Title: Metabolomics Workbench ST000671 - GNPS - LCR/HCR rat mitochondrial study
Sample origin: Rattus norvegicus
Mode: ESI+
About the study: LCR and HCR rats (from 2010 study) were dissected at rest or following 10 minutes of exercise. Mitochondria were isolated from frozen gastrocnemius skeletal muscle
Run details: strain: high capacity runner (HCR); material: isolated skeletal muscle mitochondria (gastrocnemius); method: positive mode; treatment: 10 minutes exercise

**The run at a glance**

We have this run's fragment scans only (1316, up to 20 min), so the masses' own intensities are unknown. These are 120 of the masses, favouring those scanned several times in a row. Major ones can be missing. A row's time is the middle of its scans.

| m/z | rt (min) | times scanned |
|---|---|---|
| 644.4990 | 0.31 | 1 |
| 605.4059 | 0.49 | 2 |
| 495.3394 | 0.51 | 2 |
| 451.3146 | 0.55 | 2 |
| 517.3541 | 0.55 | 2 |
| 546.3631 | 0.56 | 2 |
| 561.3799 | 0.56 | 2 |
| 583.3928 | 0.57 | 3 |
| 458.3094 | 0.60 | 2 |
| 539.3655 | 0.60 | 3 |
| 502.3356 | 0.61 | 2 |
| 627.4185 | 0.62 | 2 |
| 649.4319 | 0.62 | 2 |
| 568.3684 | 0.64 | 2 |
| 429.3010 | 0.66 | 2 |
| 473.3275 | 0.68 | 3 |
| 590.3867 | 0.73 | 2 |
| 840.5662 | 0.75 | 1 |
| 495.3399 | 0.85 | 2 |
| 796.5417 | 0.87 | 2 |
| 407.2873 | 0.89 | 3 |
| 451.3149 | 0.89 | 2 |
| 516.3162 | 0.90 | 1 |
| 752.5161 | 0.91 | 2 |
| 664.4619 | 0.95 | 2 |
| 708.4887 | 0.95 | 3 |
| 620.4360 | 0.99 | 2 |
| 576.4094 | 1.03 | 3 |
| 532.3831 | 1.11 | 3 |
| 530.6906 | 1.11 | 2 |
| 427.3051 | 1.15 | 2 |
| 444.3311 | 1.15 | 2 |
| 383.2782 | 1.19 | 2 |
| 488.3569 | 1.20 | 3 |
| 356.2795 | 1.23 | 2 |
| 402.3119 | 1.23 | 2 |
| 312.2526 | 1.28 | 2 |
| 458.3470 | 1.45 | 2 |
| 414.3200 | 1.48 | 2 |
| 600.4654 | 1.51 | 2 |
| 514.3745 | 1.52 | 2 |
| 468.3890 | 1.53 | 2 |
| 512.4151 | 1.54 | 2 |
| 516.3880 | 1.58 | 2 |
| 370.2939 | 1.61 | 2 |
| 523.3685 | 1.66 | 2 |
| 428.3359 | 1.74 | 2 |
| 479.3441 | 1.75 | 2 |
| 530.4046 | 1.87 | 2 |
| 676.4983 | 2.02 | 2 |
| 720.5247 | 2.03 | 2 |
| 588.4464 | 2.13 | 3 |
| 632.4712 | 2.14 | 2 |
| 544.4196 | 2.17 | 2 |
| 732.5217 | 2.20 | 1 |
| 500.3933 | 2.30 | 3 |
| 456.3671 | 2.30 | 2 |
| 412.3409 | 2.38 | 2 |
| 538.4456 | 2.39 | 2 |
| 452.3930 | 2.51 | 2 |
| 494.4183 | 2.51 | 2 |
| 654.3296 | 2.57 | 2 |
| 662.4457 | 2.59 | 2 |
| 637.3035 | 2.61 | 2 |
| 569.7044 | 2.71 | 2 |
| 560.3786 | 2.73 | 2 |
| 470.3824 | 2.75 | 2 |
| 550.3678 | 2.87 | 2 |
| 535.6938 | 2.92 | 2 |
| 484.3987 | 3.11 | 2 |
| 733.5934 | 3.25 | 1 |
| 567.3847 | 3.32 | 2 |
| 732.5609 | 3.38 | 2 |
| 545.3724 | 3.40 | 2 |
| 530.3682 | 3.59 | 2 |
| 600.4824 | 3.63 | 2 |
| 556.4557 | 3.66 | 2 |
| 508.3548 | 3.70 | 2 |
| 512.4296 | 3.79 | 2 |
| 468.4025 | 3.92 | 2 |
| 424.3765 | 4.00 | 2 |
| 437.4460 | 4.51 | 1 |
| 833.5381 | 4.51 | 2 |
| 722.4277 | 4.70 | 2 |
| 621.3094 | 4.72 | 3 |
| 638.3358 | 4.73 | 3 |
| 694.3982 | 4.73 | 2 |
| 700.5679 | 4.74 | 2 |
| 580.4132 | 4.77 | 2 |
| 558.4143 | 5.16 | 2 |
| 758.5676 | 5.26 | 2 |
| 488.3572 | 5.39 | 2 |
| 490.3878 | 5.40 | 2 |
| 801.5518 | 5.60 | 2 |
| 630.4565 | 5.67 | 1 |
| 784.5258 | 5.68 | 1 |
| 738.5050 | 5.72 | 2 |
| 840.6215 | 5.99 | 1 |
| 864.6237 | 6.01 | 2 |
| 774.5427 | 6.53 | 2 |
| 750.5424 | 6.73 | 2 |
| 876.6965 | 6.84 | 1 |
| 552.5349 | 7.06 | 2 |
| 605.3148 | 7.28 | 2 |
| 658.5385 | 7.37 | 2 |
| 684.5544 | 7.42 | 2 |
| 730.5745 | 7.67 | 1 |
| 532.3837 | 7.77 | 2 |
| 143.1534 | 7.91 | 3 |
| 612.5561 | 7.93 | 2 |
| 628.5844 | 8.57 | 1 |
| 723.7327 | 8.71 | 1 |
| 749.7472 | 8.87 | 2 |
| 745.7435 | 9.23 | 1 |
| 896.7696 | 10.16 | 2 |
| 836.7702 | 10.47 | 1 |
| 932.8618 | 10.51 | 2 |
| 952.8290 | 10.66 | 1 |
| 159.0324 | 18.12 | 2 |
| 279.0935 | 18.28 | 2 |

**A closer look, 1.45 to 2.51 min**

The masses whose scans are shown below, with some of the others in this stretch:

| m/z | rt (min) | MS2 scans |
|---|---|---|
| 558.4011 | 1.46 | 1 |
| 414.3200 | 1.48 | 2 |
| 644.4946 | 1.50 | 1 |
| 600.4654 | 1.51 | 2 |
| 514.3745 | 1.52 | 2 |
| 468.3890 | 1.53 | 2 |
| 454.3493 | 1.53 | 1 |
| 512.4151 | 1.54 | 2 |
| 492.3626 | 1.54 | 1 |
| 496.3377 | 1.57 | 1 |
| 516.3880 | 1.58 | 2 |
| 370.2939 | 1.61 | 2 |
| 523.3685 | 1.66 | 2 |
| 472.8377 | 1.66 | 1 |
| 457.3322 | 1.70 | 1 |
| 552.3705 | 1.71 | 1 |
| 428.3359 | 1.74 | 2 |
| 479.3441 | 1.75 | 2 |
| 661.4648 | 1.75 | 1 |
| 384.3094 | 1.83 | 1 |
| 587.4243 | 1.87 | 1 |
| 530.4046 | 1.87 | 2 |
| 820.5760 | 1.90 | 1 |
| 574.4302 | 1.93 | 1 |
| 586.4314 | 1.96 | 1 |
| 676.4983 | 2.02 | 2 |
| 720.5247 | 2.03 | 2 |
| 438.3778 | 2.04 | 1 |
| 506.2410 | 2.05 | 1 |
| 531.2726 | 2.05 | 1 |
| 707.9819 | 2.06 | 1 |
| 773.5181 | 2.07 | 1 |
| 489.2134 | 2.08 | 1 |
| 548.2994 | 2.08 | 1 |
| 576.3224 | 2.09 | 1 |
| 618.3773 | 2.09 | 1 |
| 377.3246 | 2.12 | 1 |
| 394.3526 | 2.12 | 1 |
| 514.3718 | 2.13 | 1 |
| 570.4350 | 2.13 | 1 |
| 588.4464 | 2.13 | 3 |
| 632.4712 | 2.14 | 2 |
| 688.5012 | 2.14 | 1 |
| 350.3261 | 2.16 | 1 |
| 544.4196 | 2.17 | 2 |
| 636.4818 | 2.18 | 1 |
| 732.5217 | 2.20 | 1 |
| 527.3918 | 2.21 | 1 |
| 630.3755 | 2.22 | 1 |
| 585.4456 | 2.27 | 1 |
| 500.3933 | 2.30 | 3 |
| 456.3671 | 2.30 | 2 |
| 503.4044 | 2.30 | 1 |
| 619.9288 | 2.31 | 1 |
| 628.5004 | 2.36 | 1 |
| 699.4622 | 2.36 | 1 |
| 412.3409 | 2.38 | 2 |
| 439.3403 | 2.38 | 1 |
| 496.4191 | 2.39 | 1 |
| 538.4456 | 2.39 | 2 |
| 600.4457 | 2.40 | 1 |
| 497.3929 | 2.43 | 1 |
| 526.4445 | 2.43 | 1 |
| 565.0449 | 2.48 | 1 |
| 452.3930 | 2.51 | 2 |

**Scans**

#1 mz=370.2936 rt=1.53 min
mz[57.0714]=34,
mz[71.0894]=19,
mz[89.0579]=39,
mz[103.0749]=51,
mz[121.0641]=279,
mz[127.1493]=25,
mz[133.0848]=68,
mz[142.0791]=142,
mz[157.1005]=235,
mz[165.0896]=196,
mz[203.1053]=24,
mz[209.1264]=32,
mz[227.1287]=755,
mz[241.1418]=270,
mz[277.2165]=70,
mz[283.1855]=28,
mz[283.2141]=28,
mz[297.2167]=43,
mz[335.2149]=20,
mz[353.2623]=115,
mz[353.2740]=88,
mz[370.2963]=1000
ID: Likely formula C21H36O4 ([M+NH4]+, ion C21H40NO4+). Confidence 0.95.
Structure candidates for C21H36O4 [M+NH4]+, most likely first: CCCCCCC(C)(C)c1ccc(OCCOCCOCCO)cc1 (38%) | not listed (62%)
Fragment ions: 103.0749 C5H11O2+ | 121.0641 C8H9O+ | 157.1005 C12H13+ | 227.1287 C12H19O4+ loss of C9H21N | 241.1418 C13H21O4+ loss of C8H19N | 277.2165 C18H29O2+ | 370.2963 C21H40NO4+ (precursor)

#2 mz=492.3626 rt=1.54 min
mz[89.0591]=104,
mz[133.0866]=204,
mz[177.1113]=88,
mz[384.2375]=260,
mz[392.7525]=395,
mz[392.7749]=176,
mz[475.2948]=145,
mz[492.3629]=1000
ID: Fragments with one fitting formula: 133.0866 C6H13O3+, 89.0591 C4H9O2+.

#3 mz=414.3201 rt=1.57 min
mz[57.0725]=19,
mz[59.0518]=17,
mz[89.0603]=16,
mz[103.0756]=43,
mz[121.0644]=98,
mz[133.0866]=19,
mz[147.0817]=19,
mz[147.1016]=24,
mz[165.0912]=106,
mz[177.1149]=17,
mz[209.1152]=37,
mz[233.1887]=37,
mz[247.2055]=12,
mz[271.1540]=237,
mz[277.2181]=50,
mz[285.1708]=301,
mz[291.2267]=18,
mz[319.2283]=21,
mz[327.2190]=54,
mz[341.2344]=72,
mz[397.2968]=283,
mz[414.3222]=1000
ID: Ion formula probably C23H44NO5+. A better scan would help confirm this. Confidence 0.71.
Structure candidates for C23H40O5 [M+NH4]+, most likely first: CCCCCCC(C)(C)c1ccc(OCCOCCOCCOCCO)cc1 (25%) | not listed (75%)
Fragment ions: 103.0756 C5H11O2+ | 121.0644 C8H9O+ | 147.1016 C7H15O3+ | 165.0912 C10H13O2+ | 271.1540 C14H23O5+ loss of C9H21N | 285.1708 C15H25O5+ loss of C8H19N | 414.3222 C23H44NO5+ (precursor)

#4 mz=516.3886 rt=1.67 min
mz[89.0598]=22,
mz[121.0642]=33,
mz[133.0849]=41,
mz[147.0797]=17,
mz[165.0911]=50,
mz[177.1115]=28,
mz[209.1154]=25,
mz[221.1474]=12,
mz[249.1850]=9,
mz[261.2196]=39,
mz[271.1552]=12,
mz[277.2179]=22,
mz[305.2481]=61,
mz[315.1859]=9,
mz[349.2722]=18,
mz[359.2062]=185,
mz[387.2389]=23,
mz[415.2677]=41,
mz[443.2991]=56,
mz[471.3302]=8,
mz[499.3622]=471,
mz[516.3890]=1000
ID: Likely formula C28H50O7 ([M+NH4]+, ion C28H54NO7+). Confidence 0.94. Class: Benzene and substituted derivatives.
Structure candidates for C28H50O7 [M+NH4]+, most likely first: CCCCCCCCCCc1ccc(OCCOCCOCCOCCOCCOCCO)cc1 (8%) | CCCCCCCC(C)(C)c1ccc(OCCOCCOCCOCCOCCOCCO)cc1 (in silico) (3%) | not listed (89%)
Fragment ions: 121.0642 C8H9O+ | 165.0911 C10H13O2+ | 261.2196 C18H29O+ | 359.2062 C18H31O7+ loss of C10H23N | 387.2389 C20H35O7+ loss of C8H19N | 415.2677 C22H39O7+ loss of C6H15N | 443.2991 C24H43O7+ loss of C4H11N | 499.3622 C28H51O7+ loss of NH3 | 516.3890 C28H54NO7+ (precursor)

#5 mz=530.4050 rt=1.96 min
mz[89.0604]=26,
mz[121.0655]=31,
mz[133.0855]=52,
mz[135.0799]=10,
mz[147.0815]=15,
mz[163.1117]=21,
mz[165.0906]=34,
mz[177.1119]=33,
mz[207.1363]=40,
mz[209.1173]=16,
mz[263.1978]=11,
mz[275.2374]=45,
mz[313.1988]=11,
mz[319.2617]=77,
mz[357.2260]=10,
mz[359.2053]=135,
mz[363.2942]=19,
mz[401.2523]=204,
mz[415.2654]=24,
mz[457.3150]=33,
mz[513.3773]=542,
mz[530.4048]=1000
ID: Likely formula C29H52O7 ([M+NH4]+, ion C29H56NO7+). Confidence 0.98. Class: Benzene and substituted derivatives.
Fragment ions: 121.0655 C8H9O+ | 165.0906 C10H13O2+ | 275.2374 C19H31O+ | 359.2053 C18H31O7+ loss of C11H25N | 401.2523 C21H37O7+ loss of C8H19N | 457.3150 C25H45O7+ loss of C4H11N | 513.3773 C29H53O7+ loss of NH3 | 530.4048 C29H56NO7+ (precursor)

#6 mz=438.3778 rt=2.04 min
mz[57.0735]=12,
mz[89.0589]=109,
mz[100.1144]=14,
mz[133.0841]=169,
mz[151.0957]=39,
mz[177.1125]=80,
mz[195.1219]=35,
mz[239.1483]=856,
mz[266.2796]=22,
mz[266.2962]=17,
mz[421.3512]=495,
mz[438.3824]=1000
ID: Precursor loses NH3 to 421.3512. Fragments with one fitting formula: 89.0589 C4H9O2+.

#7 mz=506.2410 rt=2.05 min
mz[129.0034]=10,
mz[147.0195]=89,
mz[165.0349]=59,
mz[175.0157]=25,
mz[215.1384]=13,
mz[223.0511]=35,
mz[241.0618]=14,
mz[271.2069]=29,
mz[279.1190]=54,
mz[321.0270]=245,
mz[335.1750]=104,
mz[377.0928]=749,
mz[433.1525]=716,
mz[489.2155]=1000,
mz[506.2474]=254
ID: Likely formula C23H38O7P2 ([M+NH4]+, ion C23H42NO7P2+). Confidence 0.81.
Structure candidates for C23H38O7P2 [M+NH4]+, most likely first: CC(C)(C)c1cc(C(C)(C)C)c(OP2OCC3(CO2)COP(=O)(O)OC3)c(C(C)(C)C)c1 (in silico) (18%) | not listed (82%)
Fragment ions: 147.0195 C5H8O3P+ | 321.0270 C11H15O7P2+ loss of C12H27N | 377.0928 C15H23O7P2+ loss of C8H19N | 433.1525 C19H31O7P2+ loss of C4H11N | 489.2155 C23H39O7P2+ loss of NH3 | 506.2474 C23H42NO7P2+ (precursor)

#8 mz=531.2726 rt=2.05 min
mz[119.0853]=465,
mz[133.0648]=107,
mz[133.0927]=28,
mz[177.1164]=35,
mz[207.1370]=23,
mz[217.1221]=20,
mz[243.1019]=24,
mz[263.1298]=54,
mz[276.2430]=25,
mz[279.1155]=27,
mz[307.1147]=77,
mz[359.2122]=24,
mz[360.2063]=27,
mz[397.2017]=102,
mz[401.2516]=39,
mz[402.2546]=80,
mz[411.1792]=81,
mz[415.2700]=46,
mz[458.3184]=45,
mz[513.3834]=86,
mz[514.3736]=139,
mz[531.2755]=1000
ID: Ion formula probably C33H39O6+. Another ion of the same compound would help confirm this. Confidence 0.84.
Fragment ions: 119.0853 C9H11+ | 133.0648 C9H9O+ | 207.1370 C13H19O2+ | 217.1221 C14H17O2+ | 243.1019 C15H15O3+ | 279.1155 C22H15+ | 397.2017 C24H29O5+ loss of C9H10O | 402.2546 C28H34O2+• | 411.1792 C24H27O6+ loss of C9H12 | 531.2755 C33H39O6+ (precursor)

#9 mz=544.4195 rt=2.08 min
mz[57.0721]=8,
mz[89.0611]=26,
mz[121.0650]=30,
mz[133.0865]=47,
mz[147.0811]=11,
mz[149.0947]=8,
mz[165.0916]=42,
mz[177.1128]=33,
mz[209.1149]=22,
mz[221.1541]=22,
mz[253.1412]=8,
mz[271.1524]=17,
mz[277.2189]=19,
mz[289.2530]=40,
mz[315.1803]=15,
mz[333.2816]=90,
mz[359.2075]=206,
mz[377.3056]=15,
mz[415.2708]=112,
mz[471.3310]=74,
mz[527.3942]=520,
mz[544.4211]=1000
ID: Likely formula C30H54O7 ([M+NH4]+, ion C30H58NO7+). Confidence 0.94. Class: Benzene and substituted derivatives.
Structure candidates for C30H54O7 [M+NH4]+, most likely first: CC(C)(C)CC(C)(C)c1ccc(OCCOCCOCCOCCOCCOCCO)c(C(C)(C)C)c1 (in silico) (11%) | not listed (89%)
Fragment ions: 121.0650 C8H9O+ | 165.0916 C10H13O2+ | 221.1541 C14H21O2+ | 289.2530 C20H33O+ | 359.2075 C18H31O7+ loss of C12H27N | 471.3310 C26H47O7+ loss of C4H11N | 527.3942 C30H55O7+ loss of NH3 | 544.4211 C30H58NO7+ (precursor)

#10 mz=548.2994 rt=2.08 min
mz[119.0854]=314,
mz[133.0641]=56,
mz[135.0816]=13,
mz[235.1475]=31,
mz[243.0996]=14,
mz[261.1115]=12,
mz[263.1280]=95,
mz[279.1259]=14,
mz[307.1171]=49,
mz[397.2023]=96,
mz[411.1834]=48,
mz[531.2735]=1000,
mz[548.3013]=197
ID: Likely formula C33H38O6 ([M+NH4]+, ion C33H42NO6+). Confidence 0.90.
Fragment ions: 119.0854 C9H11+ | 133.0641 C9H9O+ | 263.1280 C15H19O4+ | 307.1171 C16H19O6+ | 531.2735 C33H39O6+ loss of NH3 | 548.3013 C33H42NO6+ (precursor)

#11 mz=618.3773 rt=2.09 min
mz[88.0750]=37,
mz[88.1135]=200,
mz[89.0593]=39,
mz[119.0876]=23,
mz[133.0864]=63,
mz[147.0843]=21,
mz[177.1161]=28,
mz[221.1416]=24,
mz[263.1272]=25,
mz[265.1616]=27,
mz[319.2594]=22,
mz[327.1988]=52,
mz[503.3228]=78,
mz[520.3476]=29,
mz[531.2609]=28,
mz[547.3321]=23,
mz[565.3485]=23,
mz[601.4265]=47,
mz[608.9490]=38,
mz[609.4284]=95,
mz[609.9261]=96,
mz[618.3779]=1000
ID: Fragments with one fitting formula: 133.0864 C6H13O3+, 89.0593 C4H9O2+, 88.0750 C4H10NO+.

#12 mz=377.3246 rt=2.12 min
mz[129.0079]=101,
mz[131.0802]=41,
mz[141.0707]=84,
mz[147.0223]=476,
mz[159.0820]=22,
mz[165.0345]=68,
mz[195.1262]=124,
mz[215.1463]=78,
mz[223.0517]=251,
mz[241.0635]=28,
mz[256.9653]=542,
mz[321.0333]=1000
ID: Ion formula probably C21H45O5+.

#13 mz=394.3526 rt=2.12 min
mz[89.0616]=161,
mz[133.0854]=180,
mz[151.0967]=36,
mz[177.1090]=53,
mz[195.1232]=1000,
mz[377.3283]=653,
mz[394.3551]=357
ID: Likely formula C21H44O5 ([M+NH4]+, ion C21H48NO5+). Confidence 0.95. Class: Organooxygen compounds.
Structure candidates for C21H44O5 [M+NH4]+, most likely first: 2-[2-[2-(2-tridecoxyethoxy)ethoxy]ethoxy]ethanol, CCCCCCCCCCCCCOCCOCCOCCOCCO (26%) | 2-[2-[2-[2-(11-methyldodecoxy)ethoxy]ethoxy]ethoxy]ethanol, CC(C)CCCCCCCCCCOCCOCCOCCOCCO (3%) | not listed (71%)
Fragment ions: 195.1232 C8H19O5+ loss of C13H29N | 394.3551 C21H48NO5+ (precursor)

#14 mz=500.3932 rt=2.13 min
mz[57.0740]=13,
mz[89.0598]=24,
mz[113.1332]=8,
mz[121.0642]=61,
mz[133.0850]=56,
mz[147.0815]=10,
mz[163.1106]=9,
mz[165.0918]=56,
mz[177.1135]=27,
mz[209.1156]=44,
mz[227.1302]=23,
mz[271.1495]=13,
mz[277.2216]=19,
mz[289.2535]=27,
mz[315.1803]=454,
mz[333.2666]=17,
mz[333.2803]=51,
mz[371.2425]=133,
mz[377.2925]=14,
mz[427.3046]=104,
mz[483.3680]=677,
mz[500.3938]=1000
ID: Likely formula C28H50O6 ([M+NH4]+, ion C28H54NO6+). Confidence 0.99. Class: Benzene and substituted derivatives.
Fragment ions: 121.0642 C8H9O+ | 315.1803 C16H27O6+ loss of C12H27N | 371.2425 C20H35O6+ loss of C8H19N | 427.3046 C24H43O6+ loss of C4H11N | 483.3680 C28H51O6+ loss of NH3 | 500.3938 C28H54NO6+ (precursor)

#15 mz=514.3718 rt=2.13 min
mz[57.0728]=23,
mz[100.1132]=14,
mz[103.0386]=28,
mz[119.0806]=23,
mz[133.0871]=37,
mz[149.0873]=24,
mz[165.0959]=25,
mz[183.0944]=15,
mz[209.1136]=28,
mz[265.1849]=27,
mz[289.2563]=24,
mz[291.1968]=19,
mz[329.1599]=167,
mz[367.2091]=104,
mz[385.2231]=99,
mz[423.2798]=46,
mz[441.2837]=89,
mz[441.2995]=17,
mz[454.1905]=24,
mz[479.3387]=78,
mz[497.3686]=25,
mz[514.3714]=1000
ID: Fragments with one fitting formula: 119.0806 C4H11N2O2+, 103.0386 C4H7O3+.

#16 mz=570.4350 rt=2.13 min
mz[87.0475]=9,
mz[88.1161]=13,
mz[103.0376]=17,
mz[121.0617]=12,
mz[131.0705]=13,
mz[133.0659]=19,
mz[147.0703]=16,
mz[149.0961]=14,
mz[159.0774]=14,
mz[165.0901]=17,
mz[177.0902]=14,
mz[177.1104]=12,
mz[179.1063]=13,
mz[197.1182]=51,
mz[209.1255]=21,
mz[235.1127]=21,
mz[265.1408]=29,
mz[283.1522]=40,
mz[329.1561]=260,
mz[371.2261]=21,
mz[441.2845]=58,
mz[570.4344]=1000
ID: Composition C32H60NO7+; not identified further. Another ion of the same compound would help confirm this.

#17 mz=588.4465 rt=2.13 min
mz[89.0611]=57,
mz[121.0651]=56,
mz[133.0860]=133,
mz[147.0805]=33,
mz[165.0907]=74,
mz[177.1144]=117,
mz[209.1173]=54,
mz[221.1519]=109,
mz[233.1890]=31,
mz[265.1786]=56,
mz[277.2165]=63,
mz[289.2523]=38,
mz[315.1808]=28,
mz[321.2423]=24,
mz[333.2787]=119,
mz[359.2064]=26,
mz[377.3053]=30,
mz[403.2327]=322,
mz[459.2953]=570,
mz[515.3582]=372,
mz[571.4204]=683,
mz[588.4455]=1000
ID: Likely formula C32H58O8 ([M+NH4]+, ion C32H62NO8+). Confidence 0.97. Class: Benzene and substituted derivatives.
Fragment ions: 121.0651 C8H9O+ | 147.0805 C10H11O+ | 165.0907 C10H13O2+ | 209.1173 C12H17O3+ | 233.1890 C16H25O+ | 265.1786 C16H25O3+ | 277.2165 C18H29O2+ | 289.2523 C20H33O+ | 315.1808 C16H27O6+ | 403.2327 C20H35O8+ loss of C12H27N | 459.2953 C24H43O8+ loss of C8H19N | 515.3582 C28H51O8+ loss of C4H11N | 571.4204 C32H59O8+ loss of NH3 | 588.4455 C32H62NO8+ (precursor)

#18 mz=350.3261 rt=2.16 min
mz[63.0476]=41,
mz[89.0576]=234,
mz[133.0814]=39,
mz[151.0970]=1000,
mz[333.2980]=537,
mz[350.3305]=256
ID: [M+NH4]+ of C19H40O4; a weak lead is 2-[2-(2-tridecoxyethoxy)ethoxy]ethanol, CCCCCCCCCCCCCOCCOCCOCCO or something close to it. Confidence 0.51. Class: Organooxygen compounds.
Fragment ions: 151.0970 C6H15O4+ loss of C13H29N | 333.2980 C19H41O4+ loss of NH3

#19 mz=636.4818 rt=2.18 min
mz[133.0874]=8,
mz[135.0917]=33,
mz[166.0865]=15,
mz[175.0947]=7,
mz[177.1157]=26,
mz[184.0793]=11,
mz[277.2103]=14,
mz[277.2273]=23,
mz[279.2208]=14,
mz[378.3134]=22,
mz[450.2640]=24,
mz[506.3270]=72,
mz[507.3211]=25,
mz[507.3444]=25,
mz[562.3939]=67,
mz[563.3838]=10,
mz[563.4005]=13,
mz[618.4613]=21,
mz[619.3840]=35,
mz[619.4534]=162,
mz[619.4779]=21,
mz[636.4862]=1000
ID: Precursor loses NH3 to 619.4534. Fragments with one fitting formula: 135.0917 C8H11N2+.

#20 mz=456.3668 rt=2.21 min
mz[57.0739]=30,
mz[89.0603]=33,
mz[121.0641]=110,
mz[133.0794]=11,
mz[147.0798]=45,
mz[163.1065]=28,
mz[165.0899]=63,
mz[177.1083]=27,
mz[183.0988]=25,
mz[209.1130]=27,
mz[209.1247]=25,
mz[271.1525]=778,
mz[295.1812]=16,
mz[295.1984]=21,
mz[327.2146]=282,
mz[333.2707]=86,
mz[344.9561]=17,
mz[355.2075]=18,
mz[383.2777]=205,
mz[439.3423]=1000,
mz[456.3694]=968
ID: Likely formula C26H46O5 ([M+NH4]+, ion C26H50NO5+). Confidence 0.97. Class: Benzene and substituted derivatives.
Fragment ions: 121.0641 C8H9O+ | 147.0798 C10H11O+ | 165.0899 C10H13O2+ | 271.1525 C14H23O5+ loss of C12H27N | 327.2146 C18H31O5+ loss of C8H19N | 383.2777 C22H39O5+ loss of C4H11N | 439.3423 C26H47O5+ loss of NH3 | 456.3694 C26H50NO5+ (precursor)

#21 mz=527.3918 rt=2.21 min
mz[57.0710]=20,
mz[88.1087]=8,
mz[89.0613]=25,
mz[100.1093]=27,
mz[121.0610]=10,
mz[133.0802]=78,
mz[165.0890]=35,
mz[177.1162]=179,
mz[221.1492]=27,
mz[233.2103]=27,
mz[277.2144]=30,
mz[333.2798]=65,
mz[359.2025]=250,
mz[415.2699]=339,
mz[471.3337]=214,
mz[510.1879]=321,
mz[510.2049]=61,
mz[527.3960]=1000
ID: Appears at about the same time as scan 9, and together they fit one molecule, C30H54O7, as [M+NH4]+ there and [M+H]+ here. That would make the ion C30H55O7+.

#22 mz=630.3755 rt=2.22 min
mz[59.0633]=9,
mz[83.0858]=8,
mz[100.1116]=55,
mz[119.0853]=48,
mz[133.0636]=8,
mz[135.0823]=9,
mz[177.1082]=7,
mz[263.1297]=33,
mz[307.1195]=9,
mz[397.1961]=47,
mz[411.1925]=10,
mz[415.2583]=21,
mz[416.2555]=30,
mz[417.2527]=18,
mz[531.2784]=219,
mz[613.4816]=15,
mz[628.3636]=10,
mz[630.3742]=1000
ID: Fragments with one fitting formula: 119.0853 C9H11+, 100.1116 C6H14N+.

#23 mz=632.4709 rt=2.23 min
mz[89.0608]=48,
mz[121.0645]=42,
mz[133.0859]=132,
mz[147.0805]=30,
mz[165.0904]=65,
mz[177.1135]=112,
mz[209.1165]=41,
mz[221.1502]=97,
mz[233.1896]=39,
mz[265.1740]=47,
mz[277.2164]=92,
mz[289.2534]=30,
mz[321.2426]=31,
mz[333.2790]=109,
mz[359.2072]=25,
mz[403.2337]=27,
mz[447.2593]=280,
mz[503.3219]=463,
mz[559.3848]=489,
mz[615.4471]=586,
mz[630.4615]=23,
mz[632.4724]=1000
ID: Ion formula probably C34H66NO9+. Confidence 0.69. Class: Benzene and substituted derivatives.
Structure candidates for C34H62O9 [M+NH4]+, most likely first: CC(C)(C)CC(C)(C)c1ccc(OCCOCCOCCOCCOCCOCCOCCOCCO)c(C(C)(C)C)c1 (in silico) (10%) | CC(C)(C)c1ccc(OCCOCCOCCOCCOCCOCCOCCOCCO)c(C(C)(C)C)c1C(C)(C)C (7%) | CC(C)(C)c1cc(C(C)(C)C)c(OCCOCCOCCOCCOCCOCCOCCOCCO)c(C(C)(C)C)c1 (in silico) (3%) | not listed (80%)
Fragment ions: 121.0645 C8H9O+ | 147.0805 C10H11O+ | 165.0904 C10H13O2+ | 209.1165 C12H17O3+ | 233.1896 C16H25O+ | 277.2164 C18H29O2+ | 289.2534 C20H33O+ | 321.2426 C20H33O3+ | 333.2790 C22H37O2+ | 359.2072 C18H31O7+ | 403.2337 C20H35O8+ | 447.2593 C22H39O9+ loss of C12H27N | 503.3219 C26H47O9+ loss of C8H19N | 559.3848 C30H55O9+ loss of C4H11N | 615.4471 C34H63O9+ loss of NH3 | 632.4724 C34H66NO9+ (precursor)

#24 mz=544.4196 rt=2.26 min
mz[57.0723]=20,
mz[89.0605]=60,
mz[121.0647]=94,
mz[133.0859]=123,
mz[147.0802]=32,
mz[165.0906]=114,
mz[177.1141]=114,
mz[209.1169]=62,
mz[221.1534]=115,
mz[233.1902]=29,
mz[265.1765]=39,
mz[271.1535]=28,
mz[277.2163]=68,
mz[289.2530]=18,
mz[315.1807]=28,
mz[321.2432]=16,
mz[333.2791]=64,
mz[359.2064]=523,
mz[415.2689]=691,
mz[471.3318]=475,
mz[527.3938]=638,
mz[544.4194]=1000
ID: Likely formula C30H54O7 ([M+NH4]+, ion C30H58NO7+). Confidence 0.94. Class: Benzene and substituted derivatives.
Structure candidates for C30H54O7 [M+NH4]+, most likely first: CC(C)(C)CC(C)(C)c1ccc(OCCOCCOCCOCCOCCOCCO)c(C(C)(C)C)c1 (in silico) (11%) | not listed (89%)
Fragment ions: 121.0647 C8H9O+ | 147.0802 C10H11O+ | 165.0906 C10H13O2+ | 209.1169 C12H17O3+ | 221.1534 C14H21O2+ | 233.1902 C16H25O+ | 271.1535 C14H23O5+ | 277.2163 C18H29O2+ | 315.1807 C16H27O6+ | 359.2064 C18H31O7+ loss of C12H27N | 415.2689 C22H39O7+ loss of C8H19N | 471.3318 C26H47O7+ loss of C4H11N | 527.3938 C30H55O7+ loss of NH3 | 544.4194 C30H58NO7+ (precursor)

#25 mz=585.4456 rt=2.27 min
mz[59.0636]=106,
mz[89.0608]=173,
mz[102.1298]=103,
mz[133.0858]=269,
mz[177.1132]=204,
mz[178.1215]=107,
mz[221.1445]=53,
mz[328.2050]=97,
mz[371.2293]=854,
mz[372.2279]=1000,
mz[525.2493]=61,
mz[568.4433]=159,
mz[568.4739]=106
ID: Ion formula probably C32H61N2O7+. Another ion of the same compound would help confirm this.

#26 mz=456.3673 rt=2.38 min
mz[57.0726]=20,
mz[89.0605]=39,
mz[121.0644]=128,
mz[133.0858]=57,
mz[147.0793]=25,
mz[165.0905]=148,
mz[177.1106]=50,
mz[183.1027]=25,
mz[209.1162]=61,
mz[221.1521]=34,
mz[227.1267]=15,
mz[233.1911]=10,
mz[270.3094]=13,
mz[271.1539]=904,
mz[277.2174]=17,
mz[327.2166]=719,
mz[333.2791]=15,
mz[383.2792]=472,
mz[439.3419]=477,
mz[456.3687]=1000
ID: Likely formula C26H46O5 ([M+NH4]+, ion C26H50NO5+). Confidence 0.98. Class: Benzene and substituted derivatives.
Fragment ions: 121.0644 C8H9O+ | 165.0905 C10H13O2+ | 209.1162 C12H17O3+ | 271.1539 C14H23O5+ loss of C12H27N | 327.2166 C18H31O5+ loss of C8H19N | 383.2792 C22H39O5+ loss of C4H11N | 439.3419 C26H47O5+ loss of NH3 | 456.3687 C26H50NO5+ (precursor)

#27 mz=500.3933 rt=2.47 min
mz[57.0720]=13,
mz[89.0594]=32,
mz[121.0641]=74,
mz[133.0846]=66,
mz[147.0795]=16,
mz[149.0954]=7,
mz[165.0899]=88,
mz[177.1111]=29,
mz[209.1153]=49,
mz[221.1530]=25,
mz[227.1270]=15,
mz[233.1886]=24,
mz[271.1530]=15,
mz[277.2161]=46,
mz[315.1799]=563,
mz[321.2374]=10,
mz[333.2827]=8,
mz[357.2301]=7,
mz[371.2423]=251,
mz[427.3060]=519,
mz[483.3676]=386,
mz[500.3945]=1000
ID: Likely formula C28H50O6 ([M+NH4]+, ion C28H54NO6+). Confidence 1.00. Class: Benzene and substituted derivatives.
Fragment ions: 121.0641 C8H9O+ | 165.0899 C10H13O2+ | 221.1530 C14H21O2+ | 233.1886 C16H25O+ | 315.1799 C16H27O6+ loss of C12H27N | 371.2423 C20H35O6+ loss of C8H19N | 427.3060 C24H43O6+ loss of C4H11N | 483.3676 C28H51O6+ loss of NH3 | 500.3945 C28H54NO6+ (precursor)

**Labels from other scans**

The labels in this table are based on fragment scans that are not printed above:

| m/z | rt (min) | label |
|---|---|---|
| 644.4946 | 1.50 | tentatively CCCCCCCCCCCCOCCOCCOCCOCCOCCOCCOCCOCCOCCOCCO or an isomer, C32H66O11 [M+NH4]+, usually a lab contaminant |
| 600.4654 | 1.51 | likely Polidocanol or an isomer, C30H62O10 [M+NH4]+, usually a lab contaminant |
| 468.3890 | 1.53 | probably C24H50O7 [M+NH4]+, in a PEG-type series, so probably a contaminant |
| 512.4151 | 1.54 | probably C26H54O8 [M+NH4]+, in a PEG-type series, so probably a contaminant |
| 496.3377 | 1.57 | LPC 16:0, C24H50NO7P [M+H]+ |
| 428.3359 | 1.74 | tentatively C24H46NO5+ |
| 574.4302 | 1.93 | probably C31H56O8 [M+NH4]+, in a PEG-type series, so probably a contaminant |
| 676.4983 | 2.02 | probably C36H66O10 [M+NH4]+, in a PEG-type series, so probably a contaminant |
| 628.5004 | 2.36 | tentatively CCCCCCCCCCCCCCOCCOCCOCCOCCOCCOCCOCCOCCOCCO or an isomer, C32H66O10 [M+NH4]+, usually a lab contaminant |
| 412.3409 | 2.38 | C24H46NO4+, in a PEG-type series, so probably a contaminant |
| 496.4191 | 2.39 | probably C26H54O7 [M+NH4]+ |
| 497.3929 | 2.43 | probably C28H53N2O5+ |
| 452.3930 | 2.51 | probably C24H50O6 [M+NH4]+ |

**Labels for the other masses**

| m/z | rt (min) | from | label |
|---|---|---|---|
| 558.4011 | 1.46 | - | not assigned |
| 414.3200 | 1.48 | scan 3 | tentatively C23H44NO5+, in a PEG-type series, so probably a contaminant |
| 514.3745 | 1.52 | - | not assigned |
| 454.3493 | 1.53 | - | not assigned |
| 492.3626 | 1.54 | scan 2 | not assigned |
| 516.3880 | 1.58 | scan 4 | probably C28H50O7 [M+NH4]+ |
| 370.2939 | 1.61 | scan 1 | probably C21H36O4 [M+NH4]+, in a PEG-type series, so probably a contaminant |
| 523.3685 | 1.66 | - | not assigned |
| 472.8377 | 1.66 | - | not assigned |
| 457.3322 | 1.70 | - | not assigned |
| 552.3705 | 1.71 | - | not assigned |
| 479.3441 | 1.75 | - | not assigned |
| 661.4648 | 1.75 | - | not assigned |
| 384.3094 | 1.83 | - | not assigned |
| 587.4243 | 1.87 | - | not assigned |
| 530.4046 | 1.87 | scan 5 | probably C29H52O7 [M+NH4]+, in a PEG-type series, so probably a contaminant |
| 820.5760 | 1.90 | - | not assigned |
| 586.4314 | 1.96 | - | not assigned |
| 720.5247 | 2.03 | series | likely an ethoxylated polymer, in a series 44.026 Da apart in neutral mass |
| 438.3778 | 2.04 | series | likely an ethoxylated polymer, in a series 44.026 Da apart in neutral mass |
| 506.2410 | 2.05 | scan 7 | probably C23H38O7P2 [M+NH4]+ |
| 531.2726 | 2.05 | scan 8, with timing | probably [M+H]+ of the molecule that gives 548.2994 (C33H38O6) |
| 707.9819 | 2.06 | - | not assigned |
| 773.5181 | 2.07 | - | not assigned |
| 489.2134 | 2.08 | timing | probably [M+H]+ of the molecule that gives 506.2410 (C23H38O7P2) |
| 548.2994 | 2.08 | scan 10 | probably C33H38O6 [M+NH4]+ |
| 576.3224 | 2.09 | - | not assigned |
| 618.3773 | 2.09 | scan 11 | not assigned |
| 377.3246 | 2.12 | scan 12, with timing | probably [M+H]+ of the molecule that gives 394.3526 (C21H44O5), in a PEG-type series, so probably a contaminant |
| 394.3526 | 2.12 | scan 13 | probably C21H44O5 [M+NH4]+, in a PEG-type series, so probably a contaminant |
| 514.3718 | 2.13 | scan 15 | not assigned |
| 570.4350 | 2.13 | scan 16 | probably C32H60NO7+ |
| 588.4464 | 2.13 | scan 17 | probably C32H58O8 [M+NH4]+, in a PEG-type series, so probably a contaminant |
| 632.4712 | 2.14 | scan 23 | tentatively C34H66NO9+, in a PEG-type series, so probably a contaminant |
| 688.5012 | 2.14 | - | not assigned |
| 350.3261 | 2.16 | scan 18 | tentatively 2-[2-(2-tridecoxyethoxy)ethoxy]ethanol or an isomer, C19H40O4 [M+NH4]+, usually a lab contaminant |
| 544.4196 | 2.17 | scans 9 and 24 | probably C30H54O7 [M+NH4]+, in a PEG-type series, so probably a contaminant |
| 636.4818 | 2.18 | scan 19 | not assigned |
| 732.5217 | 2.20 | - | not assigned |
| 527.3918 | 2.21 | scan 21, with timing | probably [M+H]+ of the molecule that gives 544.4196 (C30H54O7), in a PEG-type series, so probably a contaminant |
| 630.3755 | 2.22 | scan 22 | not assigned |
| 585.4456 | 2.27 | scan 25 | tentatively C32H61N2O7+ |
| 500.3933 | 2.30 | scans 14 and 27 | probably C28H50O6 [M+NH4]+, in a PEG-type series, so probably a contaminant |
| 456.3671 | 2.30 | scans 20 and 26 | probably C26H46O5 [M+NH4]+, in a PEG-type series, so probably a contaminant |
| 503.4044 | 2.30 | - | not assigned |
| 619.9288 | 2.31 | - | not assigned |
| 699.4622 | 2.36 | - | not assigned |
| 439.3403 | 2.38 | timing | probably [M+H]+ of the molecule that gives 456.3671 (C26H46O5), in a PEG-type series, so probably a contaminant |
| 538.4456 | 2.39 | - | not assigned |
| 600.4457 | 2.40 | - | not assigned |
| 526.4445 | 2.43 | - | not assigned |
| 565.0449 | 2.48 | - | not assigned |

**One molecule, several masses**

- At 2.05 min, 2 masses probably come from one molecule, C23H38O7P2: 506.2410 [M+NH4]+ and 489.2134 [M+H]+.
- At 2.08 min, 2 masses probably come from one molecule, C33H38O6: 548.2994 [M+NH4]+ and 531.2726 [M+H]+.
- At 2.12 min, 2 masses probably come from one molecule, C21H44O5, in a PEG-type series, so probably a contaminant: 394.3526 [M+NH4]+ and 377.3246 [M+H]+.
- At 2.17 min, 2 masses probably come from one molecule, C30H54O7, in a PEG-type series, so probably a contaminant: 544.4196 [M+NH4]+ and 527.3918 [M+H]+.
- At 2.30 min, 2 masses probably come from one molecule, C26H46O5, in a PEG-type series, so probably a contaminant: 456.3671 [M+NH4]+ and 439.3403 [M+H]+.